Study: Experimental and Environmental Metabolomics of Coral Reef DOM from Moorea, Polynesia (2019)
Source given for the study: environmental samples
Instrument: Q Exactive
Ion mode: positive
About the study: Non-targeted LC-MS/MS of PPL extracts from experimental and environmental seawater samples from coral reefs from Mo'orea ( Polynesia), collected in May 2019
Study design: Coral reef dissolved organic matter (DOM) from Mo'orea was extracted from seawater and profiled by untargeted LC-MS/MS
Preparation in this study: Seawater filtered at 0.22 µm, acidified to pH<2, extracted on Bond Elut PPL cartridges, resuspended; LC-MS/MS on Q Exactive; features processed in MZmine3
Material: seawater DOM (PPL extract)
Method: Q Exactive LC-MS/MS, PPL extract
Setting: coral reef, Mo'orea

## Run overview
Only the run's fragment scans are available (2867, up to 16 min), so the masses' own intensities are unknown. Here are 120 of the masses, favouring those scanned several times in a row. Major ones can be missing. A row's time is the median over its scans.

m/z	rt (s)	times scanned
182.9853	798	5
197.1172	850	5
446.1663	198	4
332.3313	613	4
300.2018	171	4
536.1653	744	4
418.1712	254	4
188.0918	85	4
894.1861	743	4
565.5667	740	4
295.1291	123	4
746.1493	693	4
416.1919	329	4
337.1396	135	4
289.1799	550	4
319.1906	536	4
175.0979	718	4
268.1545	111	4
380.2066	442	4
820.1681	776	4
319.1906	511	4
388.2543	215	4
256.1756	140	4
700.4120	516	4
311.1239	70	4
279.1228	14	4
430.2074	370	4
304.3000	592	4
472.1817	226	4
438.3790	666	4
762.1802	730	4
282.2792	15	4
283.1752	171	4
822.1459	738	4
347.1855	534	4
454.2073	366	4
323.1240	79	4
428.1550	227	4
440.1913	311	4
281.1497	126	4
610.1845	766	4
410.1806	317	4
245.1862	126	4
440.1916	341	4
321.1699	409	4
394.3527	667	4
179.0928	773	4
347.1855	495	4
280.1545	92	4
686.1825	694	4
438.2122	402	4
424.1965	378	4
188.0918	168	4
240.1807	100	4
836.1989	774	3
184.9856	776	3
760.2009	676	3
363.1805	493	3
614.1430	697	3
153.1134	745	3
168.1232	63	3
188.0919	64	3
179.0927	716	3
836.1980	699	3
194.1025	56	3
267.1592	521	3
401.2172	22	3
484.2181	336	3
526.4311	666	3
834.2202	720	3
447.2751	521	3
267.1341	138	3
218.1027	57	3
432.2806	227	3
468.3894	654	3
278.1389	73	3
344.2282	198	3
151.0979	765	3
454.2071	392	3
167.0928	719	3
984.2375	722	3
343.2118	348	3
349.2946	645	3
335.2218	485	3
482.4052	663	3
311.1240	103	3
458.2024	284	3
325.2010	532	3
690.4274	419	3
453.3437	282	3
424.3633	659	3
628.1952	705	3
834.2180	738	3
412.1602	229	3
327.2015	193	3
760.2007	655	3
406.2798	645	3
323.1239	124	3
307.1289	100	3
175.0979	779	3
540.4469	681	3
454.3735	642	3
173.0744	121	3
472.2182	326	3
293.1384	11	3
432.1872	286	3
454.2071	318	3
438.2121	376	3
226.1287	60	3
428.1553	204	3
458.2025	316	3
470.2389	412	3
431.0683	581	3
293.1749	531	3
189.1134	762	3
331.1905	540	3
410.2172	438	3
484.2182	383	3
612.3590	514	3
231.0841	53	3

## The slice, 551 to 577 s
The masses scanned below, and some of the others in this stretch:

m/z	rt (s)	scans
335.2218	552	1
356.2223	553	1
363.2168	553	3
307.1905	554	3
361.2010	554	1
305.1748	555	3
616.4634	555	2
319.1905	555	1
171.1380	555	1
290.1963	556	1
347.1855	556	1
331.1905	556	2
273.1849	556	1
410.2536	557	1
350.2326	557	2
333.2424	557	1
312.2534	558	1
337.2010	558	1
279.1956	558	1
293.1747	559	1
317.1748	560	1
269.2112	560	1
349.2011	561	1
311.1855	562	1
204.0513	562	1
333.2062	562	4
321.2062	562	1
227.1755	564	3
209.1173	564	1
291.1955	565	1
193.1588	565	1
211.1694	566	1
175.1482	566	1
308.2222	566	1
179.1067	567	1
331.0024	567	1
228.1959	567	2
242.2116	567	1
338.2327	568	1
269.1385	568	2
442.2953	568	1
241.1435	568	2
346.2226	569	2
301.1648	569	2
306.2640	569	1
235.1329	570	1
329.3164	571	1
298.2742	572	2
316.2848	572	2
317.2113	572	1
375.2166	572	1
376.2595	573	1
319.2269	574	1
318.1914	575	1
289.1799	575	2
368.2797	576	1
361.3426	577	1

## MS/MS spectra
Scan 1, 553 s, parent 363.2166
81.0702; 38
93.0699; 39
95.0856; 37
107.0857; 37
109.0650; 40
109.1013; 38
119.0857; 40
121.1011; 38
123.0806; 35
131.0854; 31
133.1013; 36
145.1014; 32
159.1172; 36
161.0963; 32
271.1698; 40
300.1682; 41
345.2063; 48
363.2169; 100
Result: Likely formula C21H30O5 ([M+H]+, ion C21H31O5+).
Peaks:
m/z 363.2169 precursor
m/z 345.2063 C21H29O4+ (H2O lost)
m/z 271.1698 C18H23O2+ (C3H8O3 lost)
m/z 161.0963 C11H13O+
m/z 159.1172 C12H15+
m/z 145.1014 C11H13+
m/z 133.1013 C10H13+
m/z 131.0854 C10H11+
m/z 123.0806 C8H11O+
m/z 121.1011 C9H13+
m/z 119.0857 C9H11+
m/z 109.1013 C8H13+
m/z 109.0650 C7H9O+
m/z 107.0857 C8H11+
m/z 95.0856 C7H11+
m/z 93.0699 C7H9+
m/z 81.0702 C6H9+

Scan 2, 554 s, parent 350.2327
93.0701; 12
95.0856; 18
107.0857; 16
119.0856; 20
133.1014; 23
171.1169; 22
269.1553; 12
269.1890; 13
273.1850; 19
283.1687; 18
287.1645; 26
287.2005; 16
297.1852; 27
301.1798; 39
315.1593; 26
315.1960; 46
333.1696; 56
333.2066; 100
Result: Likely formula C20H28O4 ([M+NH4]+, ion C20H32NO4+).
Peaks:
m/z 333.2066 C20H29O4+ (NH3 lost)
m/z 315.1960 C20H27O3+ (H2O + NH3 lost)
m/z 301.1798 C19H25O3+
m/z 297.1852 C20H25O2+ (2 H2O + NH3 lost)
m/z 287.2005 C19H27O2+ (CH5NO2 lost)
m/z 287.1645 C18H23O3+
m/z 283.1687 C19H23O2+
m/z 273.1850 C18H25O2+ (C2H7NO2 lost)
m/z 171.1169 C13H15+
m/z 133.1014 C10H13+
m/z 119.0856 C9H11+
m/z 107.0857 C8H11+
m/z 95.0856 C7H11+
m/z 93.0701 C7H9+

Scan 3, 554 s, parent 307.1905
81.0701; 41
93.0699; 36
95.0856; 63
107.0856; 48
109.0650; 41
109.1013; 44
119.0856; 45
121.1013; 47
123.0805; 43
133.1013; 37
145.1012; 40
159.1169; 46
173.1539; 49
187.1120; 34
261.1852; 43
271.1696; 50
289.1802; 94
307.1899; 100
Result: Level 3: related to the [M+H]+ ion of parthenolide, C=C1C(=O)OC2C1CCC(C)=CCCC1(C)OC21, with +C3H6O (+58.0419 Da). Ion C18H27O4+, neutral C18H26O4. The formula is firmer than the structure.
Peaks:
m/z 307.1899 precursor
m/z 289.1802 C18H25O3+ (H2O lost)
m/z 271.1696 C18H23O2+ (2 H2O lost)
m/z 261.1852 C17H25O2+ (CH2O2 lost)
m/z 187.1120 C13H15O+
m/z 159.1169 C12H15+
m/z 145.1012 C11H13+
m/z 133.1013 C10H13+
m/z 123.0805 C8H11O+
m/z 121.1013 C9H13+
m/z 119.0856 C9H11+
m/z 109.1013 C8H13+
m/z 109.0650 C7H9O+
m/z 107.0856 C8H11+
m/z 95.0856 C7H11+
m/z 93.0699 C7H9+
m/z 81.0701 C6H9+

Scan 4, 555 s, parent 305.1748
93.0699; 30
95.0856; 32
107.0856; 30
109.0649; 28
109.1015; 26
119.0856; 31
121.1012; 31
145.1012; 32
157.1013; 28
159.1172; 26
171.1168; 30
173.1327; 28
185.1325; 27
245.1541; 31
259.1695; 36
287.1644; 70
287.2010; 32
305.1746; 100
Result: Composition C18H25O4+; not identified further.
Peaks:
m/z 305.1746 precursor
m/z 287.1644 C18H23O3+ (H2O lost)
m/z 259.1695 C17H23O2+ (CH2O2 lost)
m/z 245.1541 C16H21O2+ (C2H4O2 lost)
m/z 185.1325 C14H17+
m/z 173.1327 C13H17+
m/z 171.1168 C13H15+
m/z 159.1172 C12H15+
m/z 157.1013 C12H13+
m/z 145.1012 C11H13+
m/z 121.1012 C9H13+
m/z 119.0856 C9H11+
m/z 109.1015 C8H13+
m/z 109.0649 C7H9O+
m/z 107.0856 C8H11+
m/z 95.0856 C7H11+
m/z 93.0699 C7H9+

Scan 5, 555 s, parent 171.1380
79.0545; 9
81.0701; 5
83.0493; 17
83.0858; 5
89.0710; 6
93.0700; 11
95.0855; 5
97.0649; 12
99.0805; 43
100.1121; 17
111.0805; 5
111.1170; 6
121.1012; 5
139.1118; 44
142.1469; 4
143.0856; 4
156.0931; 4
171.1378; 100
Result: Likely formula C10H18O2 ([M+H]+, ion C10H19O2+).
Peaks:
m/z 171.1378 precursor
m/z 139.1118 C9H15O+ (CH4O lost)
m/z 121.1012 C9H13+
m/z 111.1170 C8H15+ (C2H4O2 lost)
m/z 111.0805 C7H11O+ (C3H8O lost)
m/z 99.0805 C6H11O+ (C4H8O lost)
m/z 97.0649 C6H9O+ (C4H10O lost)
m/z 95.0855 C7H11+ (C3H8O2 lost)
m/z 93.0700 C7H9+
m/z 83.0858 C6H11+ (C4H8O2 lost)
m/z 83.0493 C5H7O+ (C5H12O lost)
m/z 81.0701 C6H9+ (C4H10O2 lost)
m/z 79.0545 C6H7+

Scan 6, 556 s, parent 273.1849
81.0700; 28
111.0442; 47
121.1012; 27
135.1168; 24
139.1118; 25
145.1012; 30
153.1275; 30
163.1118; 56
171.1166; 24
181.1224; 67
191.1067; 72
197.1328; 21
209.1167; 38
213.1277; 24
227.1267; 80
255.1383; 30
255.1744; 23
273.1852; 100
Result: Composition C18H25O2+; not identified further.
Peaks:
m/z 273.1852 precursor
m/z 255.1744 C18H23O+ (H2O lost)
m/z 213.1277 C15H17O+ (C3H8O lost)
m/z 197.1328 C15H17+ (C3H8O2 lost)
m/z 191.1067 C12H15O2+ (C6H10 lost)
m/z 181.1224 C11H17O2+ (C7H8 lost)
m/z 171.1166 C13H15+
m/z 163.1118 C11H15O+
m/z 153.1275 C10H17O+
m/z 145.1012 C11H13+
m/z 139.1118 C9H15O+
m/z 135.1168 C10H15+
m/z 121.1012 C9H13+
m/z 111.0442 C6H7O2+
m/z 81.0700 C6H9+

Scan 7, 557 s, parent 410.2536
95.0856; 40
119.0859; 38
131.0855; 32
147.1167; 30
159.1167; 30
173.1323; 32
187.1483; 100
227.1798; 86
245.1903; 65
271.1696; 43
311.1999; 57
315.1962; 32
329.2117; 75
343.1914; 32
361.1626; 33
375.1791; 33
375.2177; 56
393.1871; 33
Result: Tentatively Epoxyphomalin C, C=C1C(O)C(O)C2(CC3C(C)=CCC4C(C)(C(=O)O)CCCC34C)OC2C1O or a related isomer (C22H32O6, [M+NH4]+).
Possible structures for C22H32O6 [M+NH4]+ (probability):
Epoxyphomalin C, C=C1C(O)C(O)C2(CC3C(C)=CCC4C(C)(C(=O)O)CCCC34C)OC2C1O 18%
something else 82%
Peaks:
m/z 375.2177 C22H31O5+ (H2O + NH3 lost)
m/z 343.1914 C21H27O4+
m/z 329.2117 C21H29O3+
m/z 315.1962 C20H27O3+
m/z 311.1999 C21H27O2+
m/z 245.1903 C17H25O+
m/z 227.1798 C17H23+
m/z 187.1483 C14H19+
m/z 173.1323 C13H17+
m/z 159.1167 C12H15+
m/z 147.1167 C11H15+
m/z 131.0855 C10H11+
m/z 119.0859 C9H11+
m/z 95.0856 C7H11+

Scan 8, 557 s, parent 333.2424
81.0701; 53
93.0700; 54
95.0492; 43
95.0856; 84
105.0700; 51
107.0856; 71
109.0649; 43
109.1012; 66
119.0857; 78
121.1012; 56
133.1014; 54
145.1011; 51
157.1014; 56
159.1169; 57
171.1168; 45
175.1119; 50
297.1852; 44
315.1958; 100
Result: Composition C21H33O3+; not identified further.
Peaks:
m/z 175.1119 C12H15O+
m/z 171.1168 C13H15+
m/z 159.1169 C12H15+
m/z 157.1014 C12H13+
m/z 145.1011 C11H13+
m/z 133.1014 C10H13+
m/z 121.1012 C9H13+
m/z 119.0857 C9H11+
m/z 109.1012 C8H13+
m/z 109.0649 C7H9O+
m/z 107.0856 C8H11+
m/z 105.0700 C8H9+
m/z 95.0856 C7H11+
m/z 95.0492 C6H7O+
m/z 93.0700 C7H9+
m/z 81.0701 C6H9+

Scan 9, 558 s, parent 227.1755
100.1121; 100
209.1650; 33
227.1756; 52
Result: Composition C12H23N2O2+; not identified further.
Peaks:
m/z 227.1756 precursor
m/z 209.1650 C12H21N2O+ (H2O lost)
m/z 100.1121 C6H14N+

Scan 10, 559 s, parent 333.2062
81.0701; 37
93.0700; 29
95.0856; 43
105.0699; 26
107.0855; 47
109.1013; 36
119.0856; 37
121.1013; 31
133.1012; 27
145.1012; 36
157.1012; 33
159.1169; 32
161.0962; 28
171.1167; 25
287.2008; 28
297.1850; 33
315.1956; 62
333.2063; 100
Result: Composition C20H29O4+; not identified further.
Peaks:
m/z 333.2063 precursor
m/z 315.1956 C20H27O3+ (H2O lost)
m/z 297.1850 C20H25O2+ (2 H2O lost)
m/z 287.2008 C19H27O2+ (CH2O2 lost)
m/z 171.1167 C13H15+
m/z 161.0962 C11H13O+
m/z 159.1169 C12H15+
m/z 157.1012 C12H13+
m/z 145.1012 C11H13+
m/z 133.1012 C10H13+
m/z 121.1013 C9H13+
m/z 119.0856 C9H11+
m/z 109.1013 C8H13+
m/z 107.0855 C8H11+
m/z 105.0699 C8H9+
m/z 95.0856 C7H11+
m/z 93.0700 C7H9+
m/z 81.0701 C6H9+

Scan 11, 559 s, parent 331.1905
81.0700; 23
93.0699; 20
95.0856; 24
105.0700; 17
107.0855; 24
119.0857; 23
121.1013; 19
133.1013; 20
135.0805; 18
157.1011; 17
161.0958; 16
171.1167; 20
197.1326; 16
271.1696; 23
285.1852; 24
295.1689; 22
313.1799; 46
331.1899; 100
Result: Composition C20H27O4+; not identified further.
Peaks:
m/z 331.1899 precursor
m/z 313.1799 C20H25O3+ (H2O lost)
m/z 295.1689 C20H23O2+ (2 H2O lost)
m/z 285.1852 C19H25O2+ (CH2O2 lost)
m/z 271.1696 C18H23O2+ (C2H4O2 lost)
m/z 197.1326 C15H17+
m/z 171.1167 C13H15+
m/z 161.0958 C11H13O+
m/z 157.1011 C12H13+
m/z 135.0805 C9H11O+
m/z 133.1013 C10H13+
m/z 121.1013 C9H13+
m/z 119.0857 C9H11+
m/z 107.0855 C8H11+
m/z 105.0700 C8H9+
m/z 95.0856 C7H11+
m/z 93.0699 C7H9+
m/z 81.0700 C6H9+

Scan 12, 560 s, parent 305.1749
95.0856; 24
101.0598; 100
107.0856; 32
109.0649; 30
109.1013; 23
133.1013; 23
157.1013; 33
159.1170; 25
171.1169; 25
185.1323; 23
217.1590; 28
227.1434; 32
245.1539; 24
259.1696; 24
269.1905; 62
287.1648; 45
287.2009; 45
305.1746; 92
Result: Composition C18H25O4+; not identified further.
Peaks:
m/z 305.1746 precursor
m/z 287.1648 C18H23O3+ (H2O lost)
m/z 259.1696 C17H23O2+ (CH2O2 lost)
m/z 245.1539 C16H21O2+ (C2H4O2 lost)
m/z 227.1434 C16H19O+ (C2H6O3 lost)
m/z 217.1590 C15H21O+ (C3H4O3 lost)
m/z 185.1323 C14H17+
m/z 171.1169 C13H15+
m/z 159.1170 C12H15+
m/z 157.1013 C12H13+
m/z 133.1013 C10H13+
m/z 109.1013 C8H13+
m/z 109.0649 C7H9O+
m/z 107.0856 C8H11+
m/z 101.0598 C5H9O2+
m/z 95.0856 C7H11+

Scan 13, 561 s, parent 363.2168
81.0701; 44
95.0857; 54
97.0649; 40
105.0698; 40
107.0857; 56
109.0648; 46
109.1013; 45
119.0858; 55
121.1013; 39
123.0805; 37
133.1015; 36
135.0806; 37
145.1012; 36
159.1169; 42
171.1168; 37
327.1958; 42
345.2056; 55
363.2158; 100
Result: Likely formula C21H30O5 ([M+H]+, ion C21H31O5+).
Peaks:
m/z 363.2158 precursor
m/z 345.2056 C21H29O4+ (H2O lost)
m/z 327.1958 C21H27O3+ (2 H2O lost)
m/z 171.1168 C13H15+
m/z 159.1169 C12H15+
m/z 145.1012 C11H13+
m/z 135.0806 C9H11O+
m/z 133.1015 C10H13+
m/z 123.0805 C8H11O+
m/z 121.1013 C9H13+
m/z 119.0858 C9H11+
m/z 109.1013 C8H13+
m/z 109.0648 C7H9O+
m/z 107.0857 C8H11+
m/z 105.0698 C8H9+
m/z 97.0649 C6H9O+
m/z 95.0857 C7H11+
m/z 81.0701 C6H9+

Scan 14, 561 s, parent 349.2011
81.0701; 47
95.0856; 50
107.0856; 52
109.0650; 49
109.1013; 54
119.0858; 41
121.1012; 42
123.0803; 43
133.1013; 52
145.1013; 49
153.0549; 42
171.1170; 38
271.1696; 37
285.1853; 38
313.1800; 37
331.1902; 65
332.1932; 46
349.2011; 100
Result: Composition C20H29O5+; not identified further.
Peaks:
m/z 349.2011 precursor
m/z 331.1902 C20H27O4+ (H2O lost)
m/z 313.1800 C20H25O3+ (2 H2O lost)
m/z 285.1853 C19H25O2+ (CH2O2 + H2O lost)
m/z 271.1696 C18H23O2+ (C2H6O3 lost)
m/z 171.1170 C13H15+
m/z 153.0549 C8H9O3+
m/z 145.1013 C11H13+
m/z 133.1013 C10H13+
m/z 123.0803 C8H11O+
m/z 121.1012 C9H13+
m/z 119.0858 C9H11+
m/z 109.1013 C8H13+
m/z 109.0650 C7H9O+
m/z 107.0856 C8H11+
m/z 95.0856 C7H11+
m/z 81.0701 C6H9+

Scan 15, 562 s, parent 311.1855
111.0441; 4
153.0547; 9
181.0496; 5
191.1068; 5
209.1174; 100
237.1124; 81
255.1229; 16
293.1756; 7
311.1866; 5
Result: Likely formula C17H26O5 ([M+H]+, ion C17H27O5+).
Peaks:
m/z 311.1866 precursor
m/z 293.1756 C17H25O4+ (H2O lost)
m/z 255.1229 C13H19O5+ (C4H8 lost)
m/z 237.1124 C13H17O4+ (C4H10O lost)
m/z 209.1174 C12H17O3+
m/z 191.1068 C12H15O2+
m/z 181.0496 C9H9O4+
m/z 153.0547 C8H9O3+
m/z 111.0441 C6H7O2+

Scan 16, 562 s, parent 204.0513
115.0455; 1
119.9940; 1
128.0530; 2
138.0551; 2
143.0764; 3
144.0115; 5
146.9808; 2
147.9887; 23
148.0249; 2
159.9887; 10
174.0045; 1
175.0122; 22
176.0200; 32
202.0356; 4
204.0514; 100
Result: Tentative composition C8H14NOS2+.
Peaks:
m/z 204.0514 precursor
m/z 176.0200 C6H10NOS2+ (C2H4 lost)
m/z 174.0045 C6H8NOS2+ (C2H6 lost)
m/z 159.9887 C5H6NOS2+ (C3H8 lost)
m/z 148.0249 C5H10NS2+ (C3H4O lost)
m/z 147.9887 C4H6NOS2+ (C4H8 lost)
m/z 128.0530 C6H10NS+ (C2H4OS lost)
m/z 119.9940 C3H6NS2+ (C5H8O lost)

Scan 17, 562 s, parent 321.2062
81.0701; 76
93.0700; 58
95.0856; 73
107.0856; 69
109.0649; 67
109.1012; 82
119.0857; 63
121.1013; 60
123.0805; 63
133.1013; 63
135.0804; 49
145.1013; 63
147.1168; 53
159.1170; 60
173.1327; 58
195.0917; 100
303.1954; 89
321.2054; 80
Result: Composition C19H29O4+; not identified further.
Peaks:
m/z 321.2054 precursor
m/z 303.1954 C19H27O3+ (H2O lost)
m/z 173.1327 C13H17+
m/z 159.1170 C12H15+
m/z 147.1168 C11H15+
m/z 145.1013 C11H13+
m/z 135.0804 C9H11O+
m/z 133.1013 C10H13+
m/z 123.0805 C8H11O+
m/z 121.1013 C9H13+
m/z 119.0857 C9H11+
m/z 109.1012 C8H13+
m/z 109.0649 C7H9O+
m/z 107.0856 C8H11+
m/z 95.0856 C7H11+
m/z 93.0700 C7H9+
m/z 81.0701 C6H9+

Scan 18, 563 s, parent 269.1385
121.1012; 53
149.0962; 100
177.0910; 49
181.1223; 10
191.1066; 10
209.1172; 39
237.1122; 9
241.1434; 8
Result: Composition C14H21O5+; not identified further.
Peaks:
m/z 241.1434 C13H21O4+ (CO lost)
m/z 237.1122 C13H17O4+ (CH4O lost)
m/z 209.1172 C12H17O3+ (C2H4O2 lost)
m/z 191.1066 C12H15O2+ (C2H6O3 lost)
m/z 181.1223 C11H17O2+ (C3H4O3 lost)
m/z 177.0910 C11H13O2+ (C3H8O3 lost)
m/z 149.0962 C10H13O+
m/z 121.1012 C9H13+

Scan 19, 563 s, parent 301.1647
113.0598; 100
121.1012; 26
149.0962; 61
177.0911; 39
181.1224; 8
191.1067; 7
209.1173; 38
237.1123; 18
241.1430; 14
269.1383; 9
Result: Likely formula C15H24O6 ([M+H]+, ion C15H25O6+).
Peaks:
m/z 269.1383 C14H21O5+ (CH4O lost)
m/z 241.1430 C13H21O4+ (C2H4O2 lost)
m/z 237.1123 C13H17O4+
m/z 209.1173 C12H17O3+ (C3H8O3 lost)
m/z 191.1067 C12H15O2+
m/z 181.1224 C11H17O2+
m/z 149.0962 C10H13O+
m/z 121.1012 C9H13+
m/z 113.0598 C6H9O2+

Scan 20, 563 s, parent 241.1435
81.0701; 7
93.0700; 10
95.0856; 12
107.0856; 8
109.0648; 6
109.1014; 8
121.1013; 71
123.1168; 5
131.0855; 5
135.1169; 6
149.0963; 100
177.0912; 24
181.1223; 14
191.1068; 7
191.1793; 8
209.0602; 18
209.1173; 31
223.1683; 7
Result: Likely formula C13H20O4 ([M+H]+, ion C13H21O4+).
Peaks:
m/z 209.1173 C12H17O3+ (CH4O lost)
m/z 191.1068 C12H15O2+
m/z 181.1223 C11H17O2+ (C2H4O2 lost)
m/z 177.0912 C11H13O2+
m/z 149.0963 C10H13O+ (C3H8O3 lost)
m/z 135.1169 C10H15+
m/z 131.0855 C10H11+
m/z 123.1168 C9H15+
m/z 121.1013 C9H13+
m/z 109.1014 C8H13+
m/z 109.0648 C7H9O+
m/z 107.0856 C8H11+
m/z 95.0856 C7H11+
m/z 93.0700 C7H9+
m/z 81.0701 C6H9+

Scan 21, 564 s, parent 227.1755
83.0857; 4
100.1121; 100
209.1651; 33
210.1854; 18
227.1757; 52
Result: Composition C12H23N2O2+; not identified further.
Peaks:
m/z 227.1757 precursor
m/z 209.1651 C12H21N2O+ (H2O lost)
m/z 100.1121 C6H14N+
m/z 83.0857 C6H11+

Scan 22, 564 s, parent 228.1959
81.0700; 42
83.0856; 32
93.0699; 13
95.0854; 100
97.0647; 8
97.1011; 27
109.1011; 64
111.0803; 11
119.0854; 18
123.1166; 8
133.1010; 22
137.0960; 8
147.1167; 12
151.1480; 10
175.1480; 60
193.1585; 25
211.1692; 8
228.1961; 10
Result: Composition C13H26NO2+; not identified further.
Peaks:
m/z 228.1961 precursor
m/z 211.1692 C13H23O2+ (NH3 lost)
m/z 193.1585 C13H21O+ (H2O + NH3 lost)
m/z 175.1480 C13H19+ (2 H2O + NH3 lost)
m/z 151.1480 C11H19+ (C2H7NO2 lost)
m/z 147.1167 C11H15+
m/z 133.1010 C10H13+
m/z 123.1166 C9H15+
m/z 119.0854 C9H11+
m/z 111.0803 C7H11O+
m/z 109.1011 C8H13+
m/z 97.1011 C7H13+
m/z 97.0647 C6H9O+
m/z 95.0854 C7H11+
m/z 93.0699 C7H9+
m/z 83.0856 C6H11+
m/z 81.0700 C6H9+

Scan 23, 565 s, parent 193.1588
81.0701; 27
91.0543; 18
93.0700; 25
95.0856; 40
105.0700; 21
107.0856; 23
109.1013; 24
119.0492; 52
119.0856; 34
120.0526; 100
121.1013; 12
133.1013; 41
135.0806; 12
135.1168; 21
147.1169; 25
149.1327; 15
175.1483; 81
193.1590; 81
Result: Composition C13H21O+; not identified further. May be an in-source fragment.
Peaks:
m/z 193.1590 precursor
m/z 175.1483 C13H19+ (H2O lost)
m/z 149.1327 C11H17+ (C2H4O lost)
m/z 147.1169 C11H15+ (C2H6O lost)
m/z 135.1168 C10H15+ (C3H6O lost)
m/z 135.0806 C9H11O+ (C4H10 lost)
m/z 133.1013 C10H13+ (C3H8O lost)
m/z 121.1013 C9H13+ (C4H8O lost)
m/z 119.0856 C9H11+ (C4H10O lost)
m/z 109.1013 C8H13+ (C5H8O lost)
m/z 107.0856 C8H11+ (C5H10O lost)
m/z 105.0700 C8H9+ (C5H12O lost)
m/z 95.0856 C7H11+ (C6H10O lost)
m/z 93.0700 C7H9+
m/z 91.0543 C7H7+
m/z 81.0701 C6H9+

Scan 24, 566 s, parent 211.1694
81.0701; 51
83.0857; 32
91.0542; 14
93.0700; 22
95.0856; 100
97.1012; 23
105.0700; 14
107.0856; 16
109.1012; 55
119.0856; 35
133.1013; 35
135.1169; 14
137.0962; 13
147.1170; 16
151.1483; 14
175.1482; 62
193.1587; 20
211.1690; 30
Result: Probably FA 13:1;O, C13H24O3, as [M+H-H2O]+.
Peaks:
m/z 211.1690 precursor
m/z 193.1587 C13H21O+ (H2O lost)
m/z 175.1482 C13H19+ (2 H2O lost)
m/z 151.1483 C11H19+ (C2H4O2 lost)
m/z 147.1170 C11H15+
m/z 137.0962 C9H13O+ (C4H10O lost)
m/z 135.1169 C10H15+ (C3H8O2 lost)
m/z 133.1013 C10H13+
m/z 109.1012 C8H13+
m/z 107.0856 C8H11+
m/z 105.0700 C8H9+
m/z 97.1012 C7H13+
m/z 95.0856 C7H11+
m/z 93.0700 C7H9+
m/z 91.0542 C7H7+
m/z 83.0857 C6H11+
m/z 81.0701 C6H9+

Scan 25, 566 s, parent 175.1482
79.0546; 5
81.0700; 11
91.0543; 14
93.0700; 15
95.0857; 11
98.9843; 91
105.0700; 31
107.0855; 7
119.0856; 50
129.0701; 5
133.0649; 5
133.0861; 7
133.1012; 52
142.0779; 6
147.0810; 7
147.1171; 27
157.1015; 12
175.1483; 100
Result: Composition C13H19+; not identified further. May be an in-source fragment.
Peaks:
m/z 175.1483 precursor
m/z 147.1171 C11H15+ (C2H4 lost)
m/z 133.1012 C10H13+ (C3H6 lost)
m/z 119.0856 C9H11+ (C4H8 lost)
m/z 107.0855 C8H11+ (C5H8 lost)
m/z 105.0700 C8H9+ (C5H10 lost)
m/z 95.0857 C7H11+ (C6H8 lost)
m/z 93.0700 C7H9+ (C6H10 lost)
m/z 91.0543 C7H7+ (C6H12 lost)
m/z 81.0700 C6H9+ (C7H10 lost)
m/z 79.0546 C6H7+ (C7H12 lost)

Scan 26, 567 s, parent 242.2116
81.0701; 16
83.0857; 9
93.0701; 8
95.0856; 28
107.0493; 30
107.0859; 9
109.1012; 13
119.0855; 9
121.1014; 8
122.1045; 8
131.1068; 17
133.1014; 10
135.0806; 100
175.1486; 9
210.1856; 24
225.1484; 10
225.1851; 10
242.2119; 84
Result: Composition C14H28NO2+; not identified further.
Peaks:
m/z 242.2119 precursor
m/z 225.1851 C14H25O2+ (NH3 lost)
m/z 210.1856 C13H24NO+ (CH4O lost)
m/z 175.1486 C13H19+
m/z 133.1014 C10H13+
m/z 131.1068 C7H15O2+
m/z 121.1014 C9H13+
m/z 119.0855 C9H11+
m/z 109.1012 C8H13+
m/z 107.0859 C8H11+
m/z 107.0493 C7H7O+
m/z 95.0856 C7H11+
m/z 93.0701 C7H9+
m/z 83.0857 C6H11+
m/z 81.0701 C6H9+

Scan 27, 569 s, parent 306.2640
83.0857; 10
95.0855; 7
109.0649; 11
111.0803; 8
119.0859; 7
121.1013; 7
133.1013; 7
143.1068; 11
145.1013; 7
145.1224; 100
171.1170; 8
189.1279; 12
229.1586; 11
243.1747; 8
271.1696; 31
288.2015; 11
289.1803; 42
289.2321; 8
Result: Tentative composition C16H36NO4+.
Peaks:
m/z 145.1224 C8H17O2+
m/z 145.1013 C11H13+
m/z 143.1068 C8H15O2+
m/z 133.1013 C10H13+
m/z 121.1013 C9H13+
m/z 119.0859 C9H11+
m/z 111.0803 C7H11O+
m/z 109.0649 C7H9O+
m/z 95.0855 C7H11+
m/z 83.0857 C6H11+

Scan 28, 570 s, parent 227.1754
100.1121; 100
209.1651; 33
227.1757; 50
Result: Composition C12H23N2O2+; not identified further.
Peaks:
m/z 227.1757 precursor
m/z 209.1651 C12H21N2O+ (H2O lost)
m/z 100.1121 C6H14N+

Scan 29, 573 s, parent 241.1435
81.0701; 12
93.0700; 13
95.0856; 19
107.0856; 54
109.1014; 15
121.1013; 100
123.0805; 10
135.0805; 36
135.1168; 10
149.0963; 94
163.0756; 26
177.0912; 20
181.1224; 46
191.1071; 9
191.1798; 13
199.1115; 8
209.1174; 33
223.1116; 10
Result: Composition C13H21O4+; not identified further.
Peaks:
m/z 209.1174 C12H17O3+ (CH4O lost)
m/z 191.1071 C12H15O2+
m/z 181.1224 C11H17O2+ (C2H4O2 lost)
m/z 177.0912 C11H13O2+
m/z 163.0756 C10H11O2+
m/z 149.0963 C10H13O+ (C3H8O3 lost)
m/z 135.1168 C10H15+
m/z 135.0805 C9H11O+
m/z 123.0805 C8H11O+
m/z 121.1013 C9H13+
m/z 109.1014 C8H13+
m/z 107.0856 C8H11+
m/z 95.0856 C7H11+
m/z 93.0700 C7H9+
m/z 81.0701 C6H9+

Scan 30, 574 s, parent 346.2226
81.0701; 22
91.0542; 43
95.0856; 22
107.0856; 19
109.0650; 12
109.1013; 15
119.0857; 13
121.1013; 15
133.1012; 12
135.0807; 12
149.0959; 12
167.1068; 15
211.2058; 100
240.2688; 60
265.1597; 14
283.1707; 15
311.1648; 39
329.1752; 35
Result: Tentative composition C17H32NO6+. A better scan would help confirm this.
Peaks:
m/z 211.2058 C14H27O+
m/z 167.1068 C10H15O2+
m/z 149.0959 C10H13O+
m/z 135.0807 C9H11O+
m/z 133.1012 C10H13+
m/z 121.1013 C9H13+
m/z 119.0857 C9H11+
m/z 109.1013 C8H13+
m/z 109.0650 C7H9O+
m/z 107.0856 C8H11+
m/z 95.0856 C7H11+
m/z 91.0542 C7H7+
m/z 81.0701 C6H9+

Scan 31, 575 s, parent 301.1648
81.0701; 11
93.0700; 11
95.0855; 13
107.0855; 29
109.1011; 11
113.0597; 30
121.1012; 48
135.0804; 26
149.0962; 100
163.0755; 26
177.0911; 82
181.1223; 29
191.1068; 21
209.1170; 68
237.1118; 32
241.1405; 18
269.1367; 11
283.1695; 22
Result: Likely formula C15H24O6 ([M+H]+, ion C15H25O6+).
Peaks:
m/z 237.1118 C13H17O4+
m/z 209.1170 C12H17O3+ (C3H8O3 lost)
m/z 191.1068 C12H15O2+
m/z 181.1223 C11H17O2+
m/z 163.0755 C10H11O2+
m/z 149.0962 C10H13O+
m/z 135.0804 C9H11O+
m/z 121.1012 C9H13+
m/z 113.0597 C6H9O2+
m/z 109.1011 C8H13+
m/z 107.0855 C8H11+
m/z 95.0855 C7H11+
m/z 93.0700 C7H9+
m/z 81.0701 C6H9+

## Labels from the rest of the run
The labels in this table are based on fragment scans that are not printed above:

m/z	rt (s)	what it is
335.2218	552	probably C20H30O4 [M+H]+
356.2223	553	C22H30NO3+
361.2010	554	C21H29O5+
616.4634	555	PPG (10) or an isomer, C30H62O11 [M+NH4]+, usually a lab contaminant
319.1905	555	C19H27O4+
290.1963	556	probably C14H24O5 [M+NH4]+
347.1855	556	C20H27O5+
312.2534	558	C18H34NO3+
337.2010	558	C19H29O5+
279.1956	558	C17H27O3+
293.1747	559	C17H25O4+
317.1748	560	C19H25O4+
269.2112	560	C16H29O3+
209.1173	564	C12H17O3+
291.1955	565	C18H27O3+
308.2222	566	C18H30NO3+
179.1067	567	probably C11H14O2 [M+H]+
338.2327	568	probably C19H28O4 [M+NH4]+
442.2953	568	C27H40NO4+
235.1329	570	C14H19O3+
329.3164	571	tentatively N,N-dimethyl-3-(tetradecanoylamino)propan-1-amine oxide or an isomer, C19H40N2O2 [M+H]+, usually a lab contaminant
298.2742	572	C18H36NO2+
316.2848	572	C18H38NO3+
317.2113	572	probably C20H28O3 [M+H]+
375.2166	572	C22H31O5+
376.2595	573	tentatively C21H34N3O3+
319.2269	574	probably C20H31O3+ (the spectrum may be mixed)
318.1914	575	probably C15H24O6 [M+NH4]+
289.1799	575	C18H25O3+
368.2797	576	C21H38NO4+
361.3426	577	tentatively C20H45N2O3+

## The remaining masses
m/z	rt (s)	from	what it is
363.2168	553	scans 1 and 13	probably C21H30O5 [M+H]+
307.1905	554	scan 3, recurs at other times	probably C18H26O4 [M+H]+ (perhaps background, or a peak's tail)
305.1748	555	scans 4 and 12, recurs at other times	C18H25O4+ (perhaps background, or a peak's tail)
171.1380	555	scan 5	probably C10H18O2 [M+H]+
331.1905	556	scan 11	C20H27O4+
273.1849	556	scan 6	C18H25O2+
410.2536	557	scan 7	tentatively Epoxyphomalin C or an isomer, C22H32O6 [M+NH4]+
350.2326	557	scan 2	probably C20H28O4 [M+NH4]+
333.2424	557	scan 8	C21H33O3+
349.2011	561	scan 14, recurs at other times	C20H29O5+ (perhaps background, or a peak's tail)
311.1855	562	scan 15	probably C17H26O5 [M+H]+
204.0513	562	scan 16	tentatively C8H14NOS2+
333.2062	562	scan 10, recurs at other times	C20H29O4+ (perhaps background, or a peak's tail)
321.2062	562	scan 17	C19H29O4+
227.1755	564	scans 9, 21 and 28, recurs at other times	C12H23N2O2+ (perhaps background, or a peak's tail)
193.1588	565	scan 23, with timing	probably [M+H-2H2O]+ of the molecule that gives 211.1694 (likely FA 13:1;O)
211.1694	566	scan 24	likely FA 13:1;O, C13H24O3 [M+H-H2O]+
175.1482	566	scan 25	C13H19+
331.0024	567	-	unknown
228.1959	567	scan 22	C13H26NO2+
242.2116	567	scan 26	C14H28NO2+
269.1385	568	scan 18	C14H21O5+
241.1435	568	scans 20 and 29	probably C13H20O4 [M+H]+
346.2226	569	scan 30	tentatively C17H32NO6+
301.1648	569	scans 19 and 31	probably C15H24O6 [M+H]+
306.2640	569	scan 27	tentatively C16H36NO4+

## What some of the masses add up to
- At 566 s, 2 masses probably come from one molecule, likely FA 13:1;O (C13H24O3): 211.1694 [M+H-H2O]+ and 193.1588 [M+H-2H2O]+.